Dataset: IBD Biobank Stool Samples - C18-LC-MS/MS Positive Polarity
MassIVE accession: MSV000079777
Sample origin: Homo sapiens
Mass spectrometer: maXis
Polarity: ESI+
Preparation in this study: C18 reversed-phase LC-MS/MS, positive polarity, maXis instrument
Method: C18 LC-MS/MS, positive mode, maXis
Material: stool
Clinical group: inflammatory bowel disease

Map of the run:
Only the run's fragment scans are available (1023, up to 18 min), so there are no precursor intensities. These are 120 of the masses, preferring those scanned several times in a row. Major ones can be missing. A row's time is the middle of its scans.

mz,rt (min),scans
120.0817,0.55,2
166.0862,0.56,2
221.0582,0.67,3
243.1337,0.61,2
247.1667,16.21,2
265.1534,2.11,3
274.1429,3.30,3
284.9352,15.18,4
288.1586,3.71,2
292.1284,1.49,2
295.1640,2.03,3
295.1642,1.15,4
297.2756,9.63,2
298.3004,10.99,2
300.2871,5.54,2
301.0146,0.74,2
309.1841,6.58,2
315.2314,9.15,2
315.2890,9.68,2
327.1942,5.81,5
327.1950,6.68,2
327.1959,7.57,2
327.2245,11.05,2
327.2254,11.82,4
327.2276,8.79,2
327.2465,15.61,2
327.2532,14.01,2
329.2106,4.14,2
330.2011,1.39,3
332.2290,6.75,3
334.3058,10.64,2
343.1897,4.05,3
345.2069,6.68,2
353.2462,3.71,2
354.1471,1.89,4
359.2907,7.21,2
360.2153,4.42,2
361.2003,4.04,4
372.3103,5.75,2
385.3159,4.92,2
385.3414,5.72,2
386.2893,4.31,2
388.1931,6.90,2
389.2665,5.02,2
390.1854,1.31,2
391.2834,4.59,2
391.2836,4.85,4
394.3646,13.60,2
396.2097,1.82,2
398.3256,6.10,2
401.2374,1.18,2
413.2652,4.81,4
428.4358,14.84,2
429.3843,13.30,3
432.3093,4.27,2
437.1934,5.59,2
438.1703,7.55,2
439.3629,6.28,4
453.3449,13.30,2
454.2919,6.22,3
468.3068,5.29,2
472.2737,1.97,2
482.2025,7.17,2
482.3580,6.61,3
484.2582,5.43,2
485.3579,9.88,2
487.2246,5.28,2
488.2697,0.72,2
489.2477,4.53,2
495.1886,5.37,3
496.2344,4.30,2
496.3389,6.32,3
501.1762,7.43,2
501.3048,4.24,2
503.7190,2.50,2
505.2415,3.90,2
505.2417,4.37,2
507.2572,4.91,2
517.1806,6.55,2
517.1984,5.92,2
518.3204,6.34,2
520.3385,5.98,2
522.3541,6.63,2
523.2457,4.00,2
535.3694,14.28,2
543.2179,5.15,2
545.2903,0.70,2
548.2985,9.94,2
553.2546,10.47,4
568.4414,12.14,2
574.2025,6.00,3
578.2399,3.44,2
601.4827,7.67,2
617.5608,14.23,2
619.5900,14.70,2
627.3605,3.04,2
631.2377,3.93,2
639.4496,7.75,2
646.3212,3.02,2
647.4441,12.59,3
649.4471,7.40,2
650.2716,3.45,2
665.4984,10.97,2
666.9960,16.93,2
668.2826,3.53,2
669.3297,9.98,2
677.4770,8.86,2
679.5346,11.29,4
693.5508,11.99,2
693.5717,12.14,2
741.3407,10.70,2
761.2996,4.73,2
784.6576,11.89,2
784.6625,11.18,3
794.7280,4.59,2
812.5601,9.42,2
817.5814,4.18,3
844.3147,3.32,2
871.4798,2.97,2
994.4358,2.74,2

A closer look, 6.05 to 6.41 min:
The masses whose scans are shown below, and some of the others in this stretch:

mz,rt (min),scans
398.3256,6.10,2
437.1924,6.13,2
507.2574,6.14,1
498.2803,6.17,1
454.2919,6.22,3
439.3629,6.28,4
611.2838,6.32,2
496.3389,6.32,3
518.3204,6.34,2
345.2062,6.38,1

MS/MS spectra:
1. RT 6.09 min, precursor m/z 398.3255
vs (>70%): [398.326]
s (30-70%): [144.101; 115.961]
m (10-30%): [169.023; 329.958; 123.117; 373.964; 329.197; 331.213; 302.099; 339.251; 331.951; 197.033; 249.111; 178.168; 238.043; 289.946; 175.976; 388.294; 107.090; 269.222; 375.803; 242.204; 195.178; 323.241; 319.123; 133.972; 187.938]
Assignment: Best ion formula, uncertain: C23H44NO4+. Some main peaks are unassigned, so the spectrum may be mixed.

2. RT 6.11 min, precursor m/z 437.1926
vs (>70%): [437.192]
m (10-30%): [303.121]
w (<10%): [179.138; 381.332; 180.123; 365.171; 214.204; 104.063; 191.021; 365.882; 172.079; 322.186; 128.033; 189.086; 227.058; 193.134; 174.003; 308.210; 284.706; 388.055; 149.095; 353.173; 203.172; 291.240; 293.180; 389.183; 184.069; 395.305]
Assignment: Ion formula C24H30NaO6+; adduct and structure open. Another ion of the same compound would help confirm this.

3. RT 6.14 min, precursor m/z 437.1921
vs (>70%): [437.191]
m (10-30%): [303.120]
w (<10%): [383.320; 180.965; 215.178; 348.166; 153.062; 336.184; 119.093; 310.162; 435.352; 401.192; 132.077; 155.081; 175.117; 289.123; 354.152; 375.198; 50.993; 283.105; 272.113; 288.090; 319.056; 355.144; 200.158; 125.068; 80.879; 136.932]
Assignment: Ion formula C24H30NaO6+; adduct and structure open. Another ion of the same compound would help confirm this.

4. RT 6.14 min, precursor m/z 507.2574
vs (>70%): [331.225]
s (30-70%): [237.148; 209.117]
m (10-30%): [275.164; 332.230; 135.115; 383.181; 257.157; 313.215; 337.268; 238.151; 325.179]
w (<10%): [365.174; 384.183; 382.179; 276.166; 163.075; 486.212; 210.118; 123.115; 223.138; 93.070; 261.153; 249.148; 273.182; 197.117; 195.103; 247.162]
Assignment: Best ion formula, uncertain: C27H39O9+. (p = 0.80).
Peak formulas, by exact mass: 93.070 C7H9+ | 135.115 C10H15+ | 163.075 C10H11O2+ | 197.117 C11H17O3+ | 209.117 C12H17O3+ | 237.148 C14H21O3+ | 249.148 C15H21O3+ | 273.182 C18H25O2+ | 275.164 C17H23O3+ | 313.215 C21H29O2+ | 325.179 C21H25O3+ | 331.225 C21H31O3+

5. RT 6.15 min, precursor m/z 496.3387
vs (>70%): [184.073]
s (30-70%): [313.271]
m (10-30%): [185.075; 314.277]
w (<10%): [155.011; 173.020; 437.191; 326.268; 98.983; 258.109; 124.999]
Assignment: Ion formula C24H51NO7P+; adduct and structure open. (p = 1.00).
Peak formulas, by exact mass: 98.983 H4O4P+ | 155.011 C3H8O5P+ | 173.020 C3H10O6P+ | 184.073 C5H15NO4P+ | 313.271 C19H37O3+ | 326.268 C19H36NO3+

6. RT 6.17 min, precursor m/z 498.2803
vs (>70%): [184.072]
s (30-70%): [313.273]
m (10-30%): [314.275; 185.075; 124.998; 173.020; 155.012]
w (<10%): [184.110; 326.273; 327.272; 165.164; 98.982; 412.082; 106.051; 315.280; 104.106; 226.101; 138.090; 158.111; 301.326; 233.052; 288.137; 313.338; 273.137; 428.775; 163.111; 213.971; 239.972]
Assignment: Tentatively the lipid LPS 16:0 (C22H44NO9P, [M+H]+). (p = 0.65).
Peak formulas, by exact mass: 98.982 H4O4P+ | 104.106 C5H14NO+ | 124.998 C2H6O4P+ | 138.090 C8H12NO+ | 165.164 C12H21+ | 173.020 C3H10O6P+ | 184.072 C5H15NO4P+ | 184.110 C6H19NO3P+ | 313.273 C19H37O3+

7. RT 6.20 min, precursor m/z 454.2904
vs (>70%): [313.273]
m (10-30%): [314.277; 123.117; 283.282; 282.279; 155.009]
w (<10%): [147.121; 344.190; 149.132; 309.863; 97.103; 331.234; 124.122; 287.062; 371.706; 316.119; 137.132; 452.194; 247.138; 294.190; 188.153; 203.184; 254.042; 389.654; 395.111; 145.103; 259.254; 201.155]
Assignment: [M+H]+ of LPE 16:0, C21H44NO7P (rule-based lipid annotation).
Peak formulas, by exact mass: 123.117 C9H15+ | 137.132 C10H17+ | 149.132 C11H17+ | 155.009 C3H8O5P+ | 282.279 C18H36NO+ | 313.273 C19H37O3+

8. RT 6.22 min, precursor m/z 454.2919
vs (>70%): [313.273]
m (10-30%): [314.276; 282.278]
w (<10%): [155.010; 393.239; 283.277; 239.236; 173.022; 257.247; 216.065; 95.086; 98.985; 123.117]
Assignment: lysophosphatidylethanolamine; LPE 16:0; C21H44NO7P; [M+H]+.
Peak formulas, by exact mass: 155.010 C3H8O5P+ | 239.236 C16H31O+ | 257.247 C16H33O2+ | 282.278 C18H36NO+ | 313.273 C19H37O3+ | 393.239 C19H38O6P+

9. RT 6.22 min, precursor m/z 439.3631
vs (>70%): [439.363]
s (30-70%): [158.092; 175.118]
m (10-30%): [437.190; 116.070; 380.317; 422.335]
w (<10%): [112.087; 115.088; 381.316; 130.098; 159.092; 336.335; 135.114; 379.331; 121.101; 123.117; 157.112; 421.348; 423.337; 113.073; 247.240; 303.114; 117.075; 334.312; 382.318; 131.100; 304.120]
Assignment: C24H47N4O3+; most likely C24H46N4O3 as [M+H]+. No structure assigned. (p = 0.95).
Peak formulas, by exact mass: 112.087 C5H10N3+ | 116.070 C5H10NO2+ | 121.101 C9H13+ | 123.117 C9H15+ | 158.092 C6H12N3O2+ | 175.118 C6H15N4O2+ | 247.240 C18H31+ | 336.335 C21H42N3+ | 379.331 C23H43N2O2+ | 422.335 C24H44N3O3+ | 439.363 precursor

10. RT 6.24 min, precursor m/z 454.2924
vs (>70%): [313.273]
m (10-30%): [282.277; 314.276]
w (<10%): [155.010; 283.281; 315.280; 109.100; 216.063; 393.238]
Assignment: Level 3: LPE 16:0 | C21H44NO7P | [M+H]+.
Peak formulas, by exact mass: 155.010 C3H8O5P+ | 282.277 C18H36NO+ | 313.273 C19H37O3+

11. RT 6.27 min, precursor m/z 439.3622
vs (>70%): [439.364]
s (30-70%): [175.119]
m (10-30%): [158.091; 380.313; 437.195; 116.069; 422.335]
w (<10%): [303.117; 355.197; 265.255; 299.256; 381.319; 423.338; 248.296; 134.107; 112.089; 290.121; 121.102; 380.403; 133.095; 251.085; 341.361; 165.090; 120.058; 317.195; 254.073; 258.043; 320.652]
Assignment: Likely the lipid FA 18:1 amide of arginine (C24H46N4O3, [M+H]+).

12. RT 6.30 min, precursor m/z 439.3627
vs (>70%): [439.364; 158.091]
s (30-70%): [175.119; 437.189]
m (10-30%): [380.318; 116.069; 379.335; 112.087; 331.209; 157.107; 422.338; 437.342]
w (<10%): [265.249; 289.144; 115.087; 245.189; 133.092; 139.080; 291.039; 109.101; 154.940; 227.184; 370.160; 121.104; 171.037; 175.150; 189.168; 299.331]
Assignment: Likely the lipid FA 18:1 amide of arginine (C24H46N4O3, [M+H]+). (p = 0.79).
Peak formulas, by exact mass: 109.101 C8H13+ | 112.087 C5H10N3+ | 116.069 C5H10NO2+ | 157.107 C6H13N4O+ | 158.091 C6H12N3O2+ | 175.119 C6H15N4O2+ | 189.168 C8H21N4O+ | 227.184 C11H23N4O+ | 299.331 C20H43O+ | 422.338 C24H44N3O3+ | 439.364 precursor

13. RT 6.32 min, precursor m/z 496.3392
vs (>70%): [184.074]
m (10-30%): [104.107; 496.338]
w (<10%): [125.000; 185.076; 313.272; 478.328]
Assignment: LPC 16:0, C24H50NO7P, [M+H]+; lysophosphatidylcholine by its class-specific fragments.
Peak formulas, by exact mass: 104.107 C5H14NO+ | 125.000 C2H6O4P+ | 313.272 C19H37O3+ | 478.328 C24H49NO6P+ | 496.338 precursor

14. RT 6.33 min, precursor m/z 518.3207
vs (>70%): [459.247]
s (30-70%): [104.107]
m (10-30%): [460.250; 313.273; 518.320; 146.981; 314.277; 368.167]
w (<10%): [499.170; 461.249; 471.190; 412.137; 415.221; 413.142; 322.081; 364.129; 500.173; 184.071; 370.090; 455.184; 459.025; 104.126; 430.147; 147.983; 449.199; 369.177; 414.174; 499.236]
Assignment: Elutes with scan 13, and the two masses fit one molecule, C24H50NO7P, as [M+H]+ there and [M+Na]+ here. Likely the lipid LPC 16:0 (C24H50NO7P, [M+Na]+). A better scan would help confirm this. (p = 0.83).
Peak formulas, by exact mass: 104.107 C5H14NO+ | 146.981 C2H5NaO4P+ | 313.273 C19H37O3+ | 415.221 C19H37NaO6P+ | 459.247 C21H41NaO7P+ | 518.320 precursor

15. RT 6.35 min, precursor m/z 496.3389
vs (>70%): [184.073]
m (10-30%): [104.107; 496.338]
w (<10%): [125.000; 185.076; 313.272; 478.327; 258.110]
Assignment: Lipid: LPC 16:0 (C24H50NO7P, [M+H]+).
Peak formulas, by exact mass: 104.107 C5H14NO+ | 125.000 C2H6O4P+ | 184.073 C5H15NO4P+ | 313.272 C19H37O3+ | 478.327 C24H49NO6P+ | 496.338 precursor

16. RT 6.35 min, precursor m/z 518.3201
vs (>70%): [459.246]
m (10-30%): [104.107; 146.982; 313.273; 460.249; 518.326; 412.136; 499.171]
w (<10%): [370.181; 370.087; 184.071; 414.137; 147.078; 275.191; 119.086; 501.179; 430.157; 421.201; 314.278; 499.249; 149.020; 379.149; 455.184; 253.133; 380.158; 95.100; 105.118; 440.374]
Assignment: Elutes with scan 13, and the two masses fit one molecule, C24H50NO7P, as [M+H]+ there and [M+Na]+ here. Likely the lipid LPC 16:0 (C24H50NO7P, [M+Na]+). (p = 0.74).
Peak formulas, by exact mass: 104.107 C5H14NO+ | 119.086 C9H11+ | 146.982 C4H4O4P+ | 313.273 C19H37O3+ | 459.246 C21H41NaO7P+

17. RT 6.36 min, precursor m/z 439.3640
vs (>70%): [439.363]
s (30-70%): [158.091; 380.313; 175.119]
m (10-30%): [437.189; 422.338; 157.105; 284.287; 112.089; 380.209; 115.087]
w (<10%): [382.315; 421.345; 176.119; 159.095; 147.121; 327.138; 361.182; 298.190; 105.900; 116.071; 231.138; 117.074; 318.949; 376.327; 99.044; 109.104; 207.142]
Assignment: Likely the lipid FA 18:1 amide of arginine (C24H46N4O3, [M+H]+).

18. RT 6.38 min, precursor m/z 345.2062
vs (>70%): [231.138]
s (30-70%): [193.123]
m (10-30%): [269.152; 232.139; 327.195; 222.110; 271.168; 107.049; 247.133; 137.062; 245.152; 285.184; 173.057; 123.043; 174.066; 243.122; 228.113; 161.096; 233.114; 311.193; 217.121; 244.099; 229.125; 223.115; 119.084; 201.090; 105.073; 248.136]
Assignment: [M+H]+ of C21H28O4; best candidate, uncertain: 11-Nor-9-carboxy-.DELTA.9-THC, CCCCCc1cc(O)c2c(c1)OC(C)(C)C1CCC(C(=O)O)=CC21. (p = 0.56).
Peak formulas, by exact mass: 107.049 C7H7O+ | 119.084 C9H11+ | 123.043 C7H7O2+ | 161.096 C11H13O+ | 174.066 C11H10O2+• | 193.123 C12H17O2+ | 201.090 C13H13O2+ | 217.121 C14H17O2+ | 228.113 C15H16O2+• | 231.138 C15H19O2+ | 245.152 C16H21O2+ | 247.133 C15H19O3+ | 269.152 C18H21O2+ | 271.168 C18H23O2+ | 285.184 C19H25O2+ | 327.195 C21H27O3+
Possible structures for C21H28O4 [M+H]+ (probability): 11-Nor-9-carboxy-.DELTA.9-THC, CCCCCc1cc(O)c2c(c1)OC(C)(C)C1CCC(C(=O)O)=CC21 (0.56) | C=C(C)C1CCC(C(=O)O)=CC1c1c(O)cc(CCCCC)cc1O (0.22) | something else (0.22)

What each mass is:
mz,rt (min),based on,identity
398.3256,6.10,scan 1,tentatively C23H44NO4+ (the spectrum may be mixed)
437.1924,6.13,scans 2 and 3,probably C24H30NaO6+
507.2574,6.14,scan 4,tentatively C27H39O9+
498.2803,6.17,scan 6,"tentatively LPS 16:0, C22H44NO9P [M+H]+"
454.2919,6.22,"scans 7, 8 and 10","LPE 16:0, C21H44NO7P [M+H]+"
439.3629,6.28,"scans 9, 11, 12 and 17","likely FA 18:1 amide of arginine, C24H46N4O3 [M+H]+"
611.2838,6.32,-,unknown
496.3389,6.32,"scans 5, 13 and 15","LPC 16:0, C24H50NO7P [M+H]+"
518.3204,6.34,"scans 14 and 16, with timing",probably [M+Na]+ of the molecule that gives 496.3389 (LPC 16:0)
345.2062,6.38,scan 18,"tentatively 11-Nor-9-carboxy-.DELTA.9-THC, C21H28O4 [M+H]+"

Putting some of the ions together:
- At 6.32 min, 2 masses probably come from one molecule, LPC 16:0 (C24H50NO7P): 496.3389 [M+H]+ and 518.3204 [M+Na]+.